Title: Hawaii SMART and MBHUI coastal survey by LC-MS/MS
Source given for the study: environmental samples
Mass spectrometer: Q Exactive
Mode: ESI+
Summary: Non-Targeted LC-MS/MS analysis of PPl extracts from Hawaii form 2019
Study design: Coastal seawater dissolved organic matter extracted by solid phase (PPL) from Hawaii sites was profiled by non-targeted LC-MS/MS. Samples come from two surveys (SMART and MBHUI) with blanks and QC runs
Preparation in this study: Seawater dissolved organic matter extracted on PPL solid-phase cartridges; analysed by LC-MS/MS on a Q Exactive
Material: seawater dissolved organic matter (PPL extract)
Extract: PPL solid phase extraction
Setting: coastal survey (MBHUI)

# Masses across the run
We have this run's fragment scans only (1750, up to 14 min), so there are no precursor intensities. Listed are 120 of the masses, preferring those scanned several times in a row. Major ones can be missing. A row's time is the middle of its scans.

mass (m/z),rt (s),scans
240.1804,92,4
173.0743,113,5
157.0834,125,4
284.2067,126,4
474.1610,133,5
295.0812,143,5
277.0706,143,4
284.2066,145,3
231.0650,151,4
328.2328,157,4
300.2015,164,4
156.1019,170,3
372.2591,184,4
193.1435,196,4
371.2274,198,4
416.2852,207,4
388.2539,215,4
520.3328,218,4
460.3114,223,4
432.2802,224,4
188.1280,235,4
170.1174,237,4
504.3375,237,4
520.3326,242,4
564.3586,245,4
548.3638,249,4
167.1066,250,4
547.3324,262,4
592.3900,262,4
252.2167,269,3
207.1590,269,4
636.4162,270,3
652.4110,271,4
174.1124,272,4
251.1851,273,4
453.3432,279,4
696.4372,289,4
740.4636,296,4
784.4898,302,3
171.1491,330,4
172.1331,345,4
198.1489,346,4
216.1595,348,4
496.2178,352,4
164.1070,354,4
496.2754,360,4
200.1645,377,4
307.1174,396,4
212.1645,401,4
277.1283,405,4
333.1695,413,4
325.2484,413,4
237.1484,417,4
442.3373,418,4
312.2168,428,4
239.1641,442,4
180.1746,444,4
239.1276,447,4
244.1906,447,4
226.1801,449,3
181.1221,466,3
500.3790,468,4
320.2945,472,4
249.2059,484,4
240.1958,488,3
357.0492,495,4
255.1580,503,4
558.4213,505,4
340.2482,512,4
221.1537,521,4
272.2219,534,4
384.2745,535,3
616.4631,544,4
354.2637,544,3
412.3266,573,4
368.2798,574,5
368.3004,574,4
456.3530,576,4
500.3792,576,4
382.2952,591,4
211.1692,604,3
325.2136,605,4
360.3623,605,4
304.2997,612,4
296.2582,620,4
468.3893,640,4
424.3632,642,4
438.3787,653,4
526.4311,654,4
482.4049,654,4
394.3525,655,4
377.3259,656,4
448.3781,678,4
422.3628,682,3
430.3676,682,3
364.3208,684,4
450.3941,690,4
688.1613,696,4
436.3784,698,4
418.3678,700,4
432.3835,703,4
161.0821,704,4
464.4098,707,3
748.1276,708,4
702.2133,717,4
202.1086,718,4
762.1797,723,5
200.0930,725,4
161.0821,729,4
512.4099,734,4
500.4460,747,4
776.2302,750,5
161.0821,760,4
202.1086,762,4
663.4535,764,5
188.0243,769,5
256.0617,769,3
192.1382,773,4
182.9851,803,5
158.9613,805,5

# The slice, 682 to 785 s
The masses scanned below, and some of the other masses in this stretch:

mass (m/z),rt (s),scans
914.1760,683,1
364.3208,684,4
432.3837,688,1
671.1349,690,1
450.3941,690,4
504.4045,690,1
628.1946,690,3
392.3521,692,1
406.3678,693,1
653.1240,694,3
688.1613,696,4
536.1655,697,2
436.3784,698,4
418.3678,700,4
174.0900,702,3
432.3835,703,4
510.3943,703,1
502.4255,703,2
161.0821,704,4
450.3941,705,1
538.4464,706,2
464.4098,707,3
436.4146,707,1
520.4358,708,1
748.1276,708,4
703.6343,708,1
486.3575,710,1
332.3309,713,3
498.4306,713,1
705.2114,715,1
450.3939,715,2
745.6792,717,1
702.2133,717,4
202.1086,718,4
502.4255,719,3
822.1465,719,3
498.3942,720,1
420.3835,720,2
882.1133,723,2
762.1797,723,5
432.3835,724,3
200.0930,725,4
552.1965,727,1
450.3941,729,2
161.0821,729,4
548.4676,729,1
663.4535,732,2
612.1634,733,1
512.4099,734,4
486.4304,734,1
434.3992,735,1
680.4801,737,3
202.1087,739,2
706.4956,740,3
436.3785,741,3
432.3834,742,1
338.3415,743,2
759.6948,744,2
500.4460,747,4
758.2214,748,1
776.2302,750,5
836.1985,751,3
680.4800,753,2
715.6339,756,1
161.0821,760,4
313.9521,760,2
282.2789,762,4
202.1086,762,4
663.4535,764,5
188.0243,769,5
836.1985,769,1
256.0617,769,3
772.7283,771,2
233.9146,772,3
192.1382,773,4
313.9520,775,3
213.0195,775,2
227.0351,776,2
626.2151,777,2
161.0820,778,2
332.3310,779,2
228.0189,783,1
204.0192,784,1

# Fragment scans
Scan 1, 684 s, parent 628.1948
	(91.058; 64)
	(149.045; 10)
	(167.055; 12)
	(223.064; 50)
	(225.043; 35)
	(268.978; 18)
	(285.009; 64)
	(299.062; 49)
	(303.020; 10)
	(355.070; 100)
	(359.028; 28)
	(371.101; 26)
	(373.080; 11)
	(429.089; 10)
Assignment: Likely siloxane background ion.

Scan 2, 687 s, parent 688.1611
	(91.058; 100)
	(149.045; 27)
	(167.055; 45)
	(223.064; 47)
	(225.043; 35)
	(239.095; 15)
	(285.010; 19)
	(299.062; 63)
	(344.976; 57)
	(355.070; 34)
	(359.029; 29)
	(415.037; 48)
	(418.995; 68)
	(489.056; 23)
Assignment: Likely siloxane background ion.

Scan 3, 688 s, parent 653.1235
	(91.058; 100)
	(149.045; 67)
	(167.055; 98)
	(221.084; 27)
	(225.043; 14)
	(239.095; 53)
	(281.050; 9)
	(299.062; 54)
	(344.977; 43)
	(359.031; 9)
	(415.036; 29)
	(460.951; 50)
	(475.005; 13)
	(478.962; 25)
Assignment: Likely siloxane background ion.

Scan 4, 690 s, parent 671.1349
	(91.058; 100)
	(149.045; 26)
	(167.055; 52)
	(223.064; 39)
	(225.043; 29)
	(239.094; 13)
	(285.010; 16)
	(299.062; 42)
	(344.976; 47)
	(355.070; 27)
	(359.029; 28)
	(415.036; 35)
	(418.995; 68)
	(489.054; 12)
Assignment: Likely siloxane background ion.

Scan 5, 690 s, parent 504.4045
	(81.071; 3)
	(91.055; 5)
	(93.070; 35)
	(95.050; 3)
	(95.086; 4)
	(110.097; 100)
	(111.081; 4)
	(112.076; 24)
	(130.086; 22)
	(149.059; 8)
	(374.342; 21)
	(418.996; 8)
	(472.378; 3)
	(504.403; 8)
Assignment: Formula only (level 4): ion C31H54NO4+; adduct uncertain.
Fragment ions: 91.055 C7H7+; 93.070 C7H9+; 110.097 C7H12N+; 111.081 C7H11O+; 112.076 C6H10NO+; 130.086 C6H12NO2+; 149.059 C9H9O2+; 374.342 C25H44NO+; 504.403 precursor

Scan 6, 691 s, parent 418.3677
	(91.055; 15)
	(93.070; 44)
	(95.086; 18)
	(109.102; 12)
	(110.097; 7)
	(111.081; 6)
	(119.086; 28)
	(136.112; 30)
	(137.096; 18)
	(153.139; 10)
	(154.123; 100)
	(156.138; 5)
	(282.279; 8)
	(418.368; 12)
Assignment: Ion formula probably C27H48NO2+.
Fragment ions: 91.055 C7H7+; 93.070 C7H9+; 95.086 C7H11+; 109.102 C8H13+; 110.097 C7H12N+; 111.081 C7H11O+; 119.086 C9H11+; 136.112 C9H14N+; 137.096 C9H13O+; 154.123 C9H16NO+; 156.138 C9H18NO+; 418.368 precursor

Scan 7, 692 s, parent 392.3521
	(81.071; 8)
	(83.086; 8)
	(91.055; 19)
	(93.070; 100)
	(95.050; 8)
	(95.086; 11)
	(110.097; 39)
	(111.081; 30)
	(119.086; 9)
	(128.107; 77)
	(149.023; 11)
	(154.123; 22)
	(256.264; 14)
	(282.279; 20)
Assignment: The ion is C25H46NO2+.
Fragment ions: 81.071 C6H9+; 83.086 C6H11+; 91.055 C7H7+; 93.070 C7H9+; 95.050 C6H7O+; 95.086 C7H11+; 110.097 C7H12N+; 111.081 C7H11O+; 119.086 C9H11+; 128.107 C7H14NO+; 154.123 C9H16NO+; 256.264 C16H34NO+; 282.279 C18H36NO+

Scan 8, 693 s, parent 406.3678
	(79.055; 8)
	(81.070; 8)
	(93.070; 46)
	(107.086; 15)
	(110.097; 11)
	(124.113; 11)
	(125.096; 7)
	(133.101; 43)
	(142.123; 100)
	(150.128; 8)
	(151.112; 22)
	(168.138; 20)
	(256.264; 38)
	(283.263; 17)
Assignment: Ion formula probably C26H48NO2+.
Fragment ions: 79.055 C6H7+; 81.070 C6H9+; 93.070 C7H9+; 107.086 C8H11+; 110.097 C7H12N+; 124.113 C8H14N+; 125.096 C8H13O+; 133.101 C10H13+; 142.123 C8H16NO+; 150.128 C10H16N+; 151.112 C10H15O+; 168.138 C10H18NO+; 256.264 C16H34NO+; 283.263 C18H35O2+

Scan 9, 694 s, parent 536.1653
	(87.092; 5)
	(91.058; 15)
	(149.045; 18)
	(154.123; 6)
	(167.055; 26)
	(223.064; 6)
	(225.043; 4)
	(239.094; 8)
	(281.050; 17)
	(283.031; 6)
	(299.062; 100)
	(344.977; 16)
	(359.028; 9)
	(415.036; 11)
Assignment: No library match. Formula: undetermined. Fragments with one fitting formula: 154.123 C9H16NO+, 149.045 C5H9O5+.

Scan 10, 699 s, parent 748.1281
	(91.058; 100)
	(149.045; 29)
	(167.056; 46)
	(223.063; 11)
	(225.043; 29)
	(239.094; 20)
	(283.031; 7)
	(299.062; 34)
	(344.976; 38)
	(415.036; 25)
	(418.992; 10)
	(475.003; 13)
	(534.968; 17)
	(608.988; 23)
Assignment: Likely siloxane background ion.

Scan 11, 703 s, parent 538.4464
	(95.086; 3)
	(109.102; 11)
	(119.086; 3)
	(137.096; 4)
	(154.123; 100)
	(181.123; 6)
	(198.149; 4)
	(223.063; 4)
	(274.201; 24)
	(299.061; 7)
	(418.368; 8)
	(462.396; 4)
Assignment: Likely formula C32H59NO5 ([M+H]+, ion C32H60NO5+).
Possible structures for C32H59NO5 [M+H]+ (probability): CCCCCCCCC=CCCCCCCCC(=O)NCC1(CC(=O)OCCOCCOC)CCCCC1 (in silico), p=0.16; other, p=0.84
Fragment ions: 109.102 C8H13+; 137.096 C9H13O+; 154.123 C9H16NO+; 181.123 C11H17O2+; 274.201 C14H28NO4+; 462.396 C29H52NO3+ (loss of C3H8O2)

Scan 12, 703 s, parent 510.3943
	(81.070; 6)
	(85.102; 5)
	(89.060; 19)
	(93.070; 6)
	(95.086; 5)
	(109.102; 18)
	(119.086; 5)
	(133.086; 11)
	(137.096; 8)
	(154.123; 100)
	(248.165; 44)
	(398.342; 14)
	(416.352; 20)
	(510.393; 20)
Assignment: The ion is C33H52NO3+.
Fragment ions: 81.070 C6H9+; 85.102 C6H13+; 93.070 C7H9+; 95.086 C7H11+; 109.102 C8H13+; 119.086 C9H11+; 137.096 C9H13O+; 154.123 C9H16NO+; 248.165 C15H22NO2+; 510.393 precursor

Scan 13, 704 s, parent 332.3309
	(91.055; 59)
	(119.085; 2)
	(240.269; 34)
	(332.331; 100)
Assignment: The ion is C23H42N+.
Fragment ions: 91.055 C7H7+; 119.085 C9H11+; 240.269 C16H34N+ (loss of C7H8); 332.331 precursor

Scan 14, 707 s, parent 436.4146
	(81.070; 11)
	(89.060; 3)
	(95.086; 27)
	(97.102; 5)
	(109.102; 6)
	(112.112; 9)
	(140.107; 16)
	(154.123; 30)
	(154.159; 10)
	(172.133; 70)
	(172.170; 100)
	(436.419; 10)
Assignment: The ion is C28H54NO2+.
Fragment ions: 81.070 C6H9+; 95.086 C7H11+; 97.102 C7H13+; 109.102 C8H13+; 112.112 C7H14N+; 140.107 C8H14NO+; 154.123 C9H16NO+; 154.159 C10H20N+; 172.133 C9H18NO2+; 172.170 C10H22NO+; 436.419 precursor

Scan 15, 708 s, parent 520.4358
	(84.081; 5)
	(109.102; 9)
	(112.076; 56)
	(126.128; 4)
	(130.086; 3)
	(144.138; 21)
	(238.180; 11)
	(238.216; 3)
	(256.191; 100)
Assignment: Ion formula probably C32H58NO4+.
Fragment ions: 84.081 C5H10N+; 109.102 C8H13+; 112.076 C6H10NO+; 126.128 C8H16N+; 144.138 C8H18NO+; 238.180 C14H24NO2+; 256.191 C14H26NO3+

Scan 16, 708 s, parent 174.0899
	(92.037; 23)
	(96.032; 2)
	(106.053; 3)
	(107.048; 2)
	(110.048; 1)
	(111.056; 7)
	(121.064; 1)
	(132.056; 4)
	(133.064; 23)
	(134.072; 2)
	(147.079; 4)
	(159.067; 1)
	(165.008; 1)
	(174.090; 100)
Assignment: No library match. Formula: undetermined. Losses from the precursor: HCN to 147.079. Fragments with one fitting formula: 159.067 C8H7N4+, 134.072 C7H8N3+, 132.056 C7H6N3+.

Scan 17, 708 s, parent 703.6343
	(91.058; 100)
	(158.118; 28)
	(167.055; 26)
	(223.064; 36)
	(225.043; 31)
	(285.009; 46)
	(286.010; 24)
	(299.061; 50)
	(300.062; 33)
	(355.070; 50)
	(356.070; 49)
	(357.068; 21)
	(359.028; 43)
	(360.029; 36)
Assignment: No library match. Formula: undetermined. Fragments with one fitting formula: 158.118 C8H16NO2+.

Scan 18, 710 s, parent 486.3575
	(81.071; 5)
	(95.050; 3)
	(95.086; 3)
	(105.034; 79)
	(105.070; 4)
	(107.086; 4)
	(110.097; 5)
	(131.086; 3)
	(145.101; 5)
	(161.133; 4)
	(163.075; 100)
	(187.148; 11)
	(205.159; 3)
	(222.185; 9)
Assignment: Ion formula probably C30H48NO4+.
Fragment ions: 81.071 C6H9+; 105.034 C7H5O+; 110.097 C7H12N+; 145.101 C11H13+; 163.075 C10H11O2+; 187.148 C14H19+; 222.185 C14H24NO+

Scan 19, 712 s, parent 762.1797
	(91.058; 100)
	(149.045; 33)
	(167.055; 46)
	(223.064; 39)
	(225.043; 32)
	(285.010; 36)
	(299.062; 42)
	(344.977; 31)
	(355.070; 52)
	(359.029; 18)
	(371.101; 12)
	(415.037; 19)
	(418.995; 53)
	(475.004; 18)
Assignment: Likely siloxane background ion.

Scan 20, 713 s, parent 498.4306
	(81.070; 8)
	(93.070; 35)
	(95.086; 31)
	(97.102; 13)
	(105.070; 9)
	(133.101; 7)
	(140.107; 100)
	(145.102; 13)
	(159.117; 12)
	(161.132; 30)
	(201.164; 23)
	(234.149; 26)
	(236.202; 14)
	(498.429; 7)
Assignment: Ion formula probably C33H56NO2+.
Fragment ions: 81.070 C6H9+; 93.070 C7H9+; 95.086 C7H11+; 97.102 C7H13+; 105.070 C8H9+; 133.101 C10H13+; 140.107 C8H14NO+; 145.102 C11H13+; 159.117 C12H15+; 161.132 C12H17+; 201.164 C15H21+; 234.149 C14H20NO2+; 236.202 C15H26NO+; 498.429 precursor

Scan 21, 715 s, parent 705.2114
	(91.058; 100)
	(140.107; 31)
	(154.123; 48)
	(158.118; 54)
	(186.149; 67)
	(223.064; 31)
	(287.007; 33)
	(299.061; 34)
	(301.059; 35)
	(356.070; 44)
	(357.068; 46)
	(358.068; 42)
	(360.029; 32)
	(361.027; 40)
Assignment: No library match. Formula: undetermined. Fragments with one fitting formula: 158.118 C8H16NO2+, 154.123 C9H16NO+, 140.107 C8H14NO+.

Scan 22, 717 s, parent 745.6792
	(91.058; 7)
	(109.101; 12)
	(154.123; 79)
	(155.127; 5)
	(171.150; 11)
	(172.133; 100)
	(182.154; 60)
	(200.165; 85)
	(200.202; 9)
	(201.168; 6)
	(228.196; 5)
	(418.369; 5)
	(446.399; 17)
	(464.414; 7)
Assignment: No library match. Tentative formulas, best first: C47H89N2O4+, score 0.18. Fragments with one fitting formula: 172.133 C9H18NO2+, 171.150 C9H19N2O+, 154.123 C9H16NO+, 109.101 C8H13+.

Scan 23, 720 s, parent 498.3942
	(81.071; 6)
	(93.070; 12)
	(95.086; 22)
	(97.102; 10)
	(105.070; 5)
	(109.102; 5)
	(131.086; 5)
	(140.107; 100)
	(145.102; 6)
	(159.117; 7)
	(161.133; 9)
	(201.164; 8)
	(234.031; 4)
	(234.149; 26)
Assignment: The ion is C32H52NO3+.
Fragment ions: 81.071 C6H9+; 93.070 C7H9+; 95.086 C7H11+; 97.102 C7H13+; 105.070 C8H9+; 109.102 C8H13+; 131.086 C10H11+; 140.107 C8H14NO+; 145.102 C11H13+; 159.117 C12H15+; 161.133 C12H17+; 201.164 C15H21+; 234.149 C14H20NO2+

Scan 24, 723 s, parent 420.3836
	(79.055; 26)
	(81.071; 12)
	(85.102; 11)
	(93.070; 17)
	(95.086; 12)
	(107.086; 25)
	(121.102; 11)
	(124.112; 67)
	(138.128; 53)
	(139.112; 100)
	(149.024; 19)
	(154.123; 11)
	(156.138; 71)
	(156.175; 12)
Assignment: The ion is C27H50NO2+.
Fragment ions: 79.055 C6H7+; 81.071 C6H9+; 85.102 C6H13+; 93.070 C7H9+; 95.086 C7H11+; 107.086 C8H11+; 121.102 C9H13+; 124.112 C8H14N+; 138.128 C9H16N+; 139.112 C9H15O+; 154.123 C9H16NO+; 156.138 C9H18NO+; 156.175 C10H22N+

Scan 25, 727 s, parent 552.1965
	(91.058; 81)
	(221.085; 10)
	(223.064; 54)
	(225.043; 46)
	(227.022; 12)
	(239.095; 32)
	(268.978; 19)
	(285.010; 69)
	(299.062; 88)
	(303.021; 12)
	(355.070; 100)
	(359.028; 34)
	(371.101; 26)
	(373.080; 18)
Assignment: Likely siloxane background ion.

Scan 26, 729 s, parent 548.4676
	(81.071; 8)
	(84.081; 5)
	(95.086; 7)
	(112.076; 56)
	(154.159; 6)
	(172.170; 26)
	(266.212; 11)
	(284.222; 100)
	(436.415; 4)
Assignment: The ion is C34H62NO4+.
Fragment ions: 81.071 C6H9+; 84.081 C5H10N+; 95.086 C7H11+; 112.076 C6H10NO+; 154.159 C10H20N+; 172.170 C10H22NO+; 266.212 C16H28NO2+; 284.222 C16H30NO3+

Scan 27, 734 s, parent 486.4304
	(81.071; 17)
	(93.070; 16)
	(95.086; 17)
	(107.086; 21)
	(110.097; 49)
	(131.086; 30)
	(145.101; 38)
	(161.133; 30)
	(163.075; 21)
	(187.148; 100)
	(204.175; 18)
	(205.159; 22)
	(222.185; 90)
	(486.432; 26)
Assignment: The ion is C32H56NO2+.
Fragment ions: 81.071 C6H9+; 93.070 C7H9+; 95.086 C7H11+; 107.086 C8H11+; 110.097 C7H12N+; 131.086 C10H11+; 145.101 C11H13+; 161.133 C12H17+; 163.075 C10H11O2+; 187.148 C14H19+; 204.175 C14H22N+; 205.159 C14H21O+; 222.185 C14H24NO+; 486.432 precursor

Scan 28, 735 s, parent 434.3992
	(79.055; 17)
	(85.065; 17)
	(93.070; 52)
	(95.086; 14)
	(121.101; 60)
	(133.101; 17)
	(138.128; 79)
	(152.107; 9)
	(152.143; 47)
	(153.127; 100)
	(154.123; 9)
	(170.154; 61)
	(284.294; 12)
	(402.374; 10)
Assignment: Likely formula C28H51NO2 ([M+H]+, ion C28H52NO2+).
Fragment ions: 79.055 C6H7+; 85.065 C5H9O+; 93.070 C7H9+; 95.086 C7H11+; 121.101 C9H13+; 133.101 C10H13+; 138.128 C9H16N+; 152.107 C9H14NO+; 152.143 C10H18N+; 153.127 C10H17O+; 154.123 C9H16NO+; 170.154 C10H20NO+; 402.374 C27H48NO+ (loss of CH4O)

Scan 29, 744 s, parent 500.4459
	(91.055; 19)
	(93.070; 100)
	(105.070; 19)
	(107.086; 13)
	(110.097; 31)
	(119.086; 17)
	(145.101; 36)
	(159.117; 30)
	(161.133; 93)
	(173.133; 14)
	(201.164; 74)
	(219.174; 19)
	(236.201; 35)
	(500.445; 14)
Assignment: The ion is C33H58NO2+.
Fragment ions: 91.055 C7H7+; 93.070 C7H9+; 105.070 C8H9+; 107.086 C8H11+; 110.097 C7H12N+; 119.086 C9H11+; 145.101 C11H13+; 159.117 C12H15+; 161.133 C12H17+; 173.133 C13H17+; 201.164 C15H21+; 219.174 C15H23O+; 236.201 C15H26NO+; 500.445 precursor

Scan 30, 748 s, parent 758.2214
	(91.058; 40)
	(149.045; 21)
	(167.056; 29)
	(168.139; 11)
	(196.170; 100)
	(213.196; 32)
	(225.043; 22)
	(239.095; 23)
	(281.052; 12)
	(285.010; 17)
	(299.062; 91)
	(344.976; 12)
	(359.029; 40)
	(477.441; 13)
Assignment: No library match. Formula: undetermined. Fragments with one fitting formula: 168.139 C10H18NO+, 149.045 C5H9O5+.

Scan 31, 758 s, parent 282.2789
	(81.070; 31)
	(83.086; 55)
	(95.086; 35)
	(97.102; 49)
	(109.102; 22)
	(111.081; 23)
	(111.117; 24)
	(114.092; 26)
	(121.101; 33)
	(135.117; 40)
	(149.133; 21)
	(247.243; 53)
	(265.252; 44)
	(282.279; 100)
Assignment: [M+H]+ of C18H35NO. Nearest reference: FA 18:1 amide; the fit is partial. The chain is known only by its carbons and double bonds.
Fragment ions: 81.070 C6H9+; 83.086 C6H11+; 95.086 C7H11+; 97.102 C7H13+; 109.102 C8H13+; 111.081 C7H11O+; 111.117 C8H15+; 114.092 C6H12NO+; 121.101 C9H13+; 135.117 C10H15+; 149.133 C11H17+; 247.243 C18H31+ (loss of H2O + NH3); 265.252 C18H33O+ (loss of NH3); 282.279 precursor

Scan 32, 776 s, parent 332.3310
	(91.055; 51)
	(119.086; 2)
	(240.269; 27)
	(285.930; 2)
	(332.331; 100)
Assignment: The ion is C23H42N+. Class: Benzene and substituted derivatives.
Fragment ions: 91.055 C7H7+; 240.269 C16H34N+ (loss of C7H8); 332.331 precursor

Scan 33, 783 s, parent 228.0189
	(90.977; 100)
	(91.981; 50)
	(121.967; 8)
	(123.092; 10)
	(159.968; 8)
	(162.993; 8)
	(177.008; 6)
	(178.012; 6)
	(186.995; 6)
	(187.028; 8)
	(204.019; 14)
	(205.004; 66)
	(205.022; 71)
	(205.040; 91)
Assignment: Reads as iron adduct ion (FeC7H12N2O3+).

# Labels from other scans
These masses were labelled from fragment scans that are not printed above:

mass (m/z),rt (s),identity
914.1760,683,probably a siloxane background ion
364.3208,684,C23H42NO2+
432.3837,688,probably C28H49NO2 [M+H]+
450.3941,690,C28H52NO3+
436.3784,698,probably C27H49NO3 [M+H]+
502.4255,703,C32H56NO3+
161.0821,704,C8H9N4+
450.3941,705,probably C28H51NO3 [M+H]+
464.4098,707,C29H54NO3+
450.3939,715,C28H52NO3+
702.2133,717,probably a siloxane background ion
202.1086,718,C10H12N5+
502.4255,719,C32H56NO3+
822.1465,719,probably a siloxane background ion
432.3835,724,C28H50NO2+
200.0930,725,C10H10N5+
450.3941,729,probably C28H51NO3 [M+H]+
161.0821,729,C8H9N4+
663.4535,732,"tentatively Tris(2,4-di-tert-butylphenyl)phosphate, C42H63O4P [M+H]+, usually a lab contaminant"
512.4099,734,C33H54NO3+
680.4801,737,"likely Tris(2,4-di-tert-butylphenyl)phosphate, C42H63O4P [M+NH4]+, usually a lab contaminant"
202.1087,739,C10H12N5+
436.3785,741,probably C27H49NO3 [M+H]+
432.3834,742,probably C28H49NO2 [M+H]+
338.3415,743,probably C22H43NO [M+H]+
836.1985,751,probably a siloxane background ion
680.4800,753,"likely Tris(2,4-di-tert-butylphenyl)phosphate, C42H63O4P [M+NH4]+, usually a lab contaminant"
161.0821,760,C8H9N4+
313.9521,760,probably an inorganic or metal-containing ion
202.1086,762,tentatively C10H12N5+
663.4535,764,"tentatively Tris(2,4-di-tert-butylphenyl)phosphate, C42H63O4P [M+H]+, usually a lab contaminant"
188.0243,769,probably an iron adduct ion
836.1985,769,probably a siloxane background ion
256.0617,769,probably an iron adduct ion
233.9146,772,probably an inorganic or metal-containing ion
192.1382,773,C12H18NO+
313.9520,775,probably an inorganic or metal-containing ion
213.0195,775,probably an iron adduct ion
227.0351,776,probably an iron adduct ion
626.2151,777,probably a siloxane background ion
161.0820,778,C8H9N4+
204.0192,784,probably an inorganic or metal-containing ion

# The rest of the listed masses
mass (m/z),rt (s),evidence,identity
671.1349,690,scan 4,probably a siloxane background ion
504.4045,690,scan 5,C31H54NO4+
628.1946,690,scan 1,probably a siloxane background ion
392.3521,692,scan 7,C25H46NO2+
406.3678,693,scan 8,tentatively C26H48NO2+
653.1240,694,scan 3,probably a siloxane background ion
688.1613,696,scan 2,probably a siloxane background ion
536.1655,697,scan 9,unknown
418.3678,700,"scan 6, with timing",probably [M+H-H2O]+ of the molecule that gives 436.3784 (C27H49NO3)
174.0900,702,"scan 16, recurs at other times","unknown (perhaps background, or a peak's tail)"
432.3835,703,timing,probably [M+H-H2O]+ of the molecule that gives 450.3941 (C28H51NO3)
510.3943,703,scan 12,C33H52NO3+
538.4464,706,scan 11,probably C32H59NO5 [M+H]+
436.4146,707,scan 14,C28H54NO2+
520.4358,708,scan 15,tentatively C32H58NO4+
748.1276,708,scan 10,probably a siloxane background ion
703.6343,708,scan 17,unknown
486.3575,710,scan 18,tentatively C30H48NO4+
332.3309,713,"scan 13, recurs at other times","C23H42N+ (perhaps background, or a peak's tail)"
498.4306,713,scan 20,tentatively C33H56NO2+
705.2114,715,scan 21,unknown
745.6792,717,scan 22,unknown
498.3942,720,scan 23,C32H52NO3+
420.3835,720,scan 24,C27H50NO2+
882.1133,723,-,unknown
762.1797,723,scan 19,probably a siloxane background ion
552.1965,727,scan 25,probably a siloxane background ion
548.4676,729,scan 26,C34H62NO4+
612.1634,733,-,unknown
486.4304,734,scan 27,C32H56NO2+
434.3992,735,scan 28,probably C28H51NO2 [M+H]+
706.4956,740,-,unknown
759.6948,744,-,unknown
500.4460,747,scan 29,C33H58NO2+
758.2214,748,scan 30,unknown
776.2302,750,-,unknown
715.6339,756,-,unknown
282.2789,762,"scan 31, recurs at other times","tentatively FA 18:1 amide or an isomer, C18H35NO [M+H]+, usually a lab contaminant (perhaps background, or a peak's tail)"
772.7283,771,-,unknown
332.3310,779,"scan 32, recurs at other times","C23H42N+ (perhaps background, or a peak's tail)"
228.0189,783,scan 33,probably an iron adduct ion

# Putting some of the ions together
- At 698 s, 2 masses probably come from one molecule, C27H49NO3: 436.3784 [M+H]+ and 418.3678 [M+H-H2O]+.
- At 705 s, 2 masses probably come from one molecule, C28H51NO3: 450.3941 [M+H]+ and 432.3835 [M+H-H2O]+.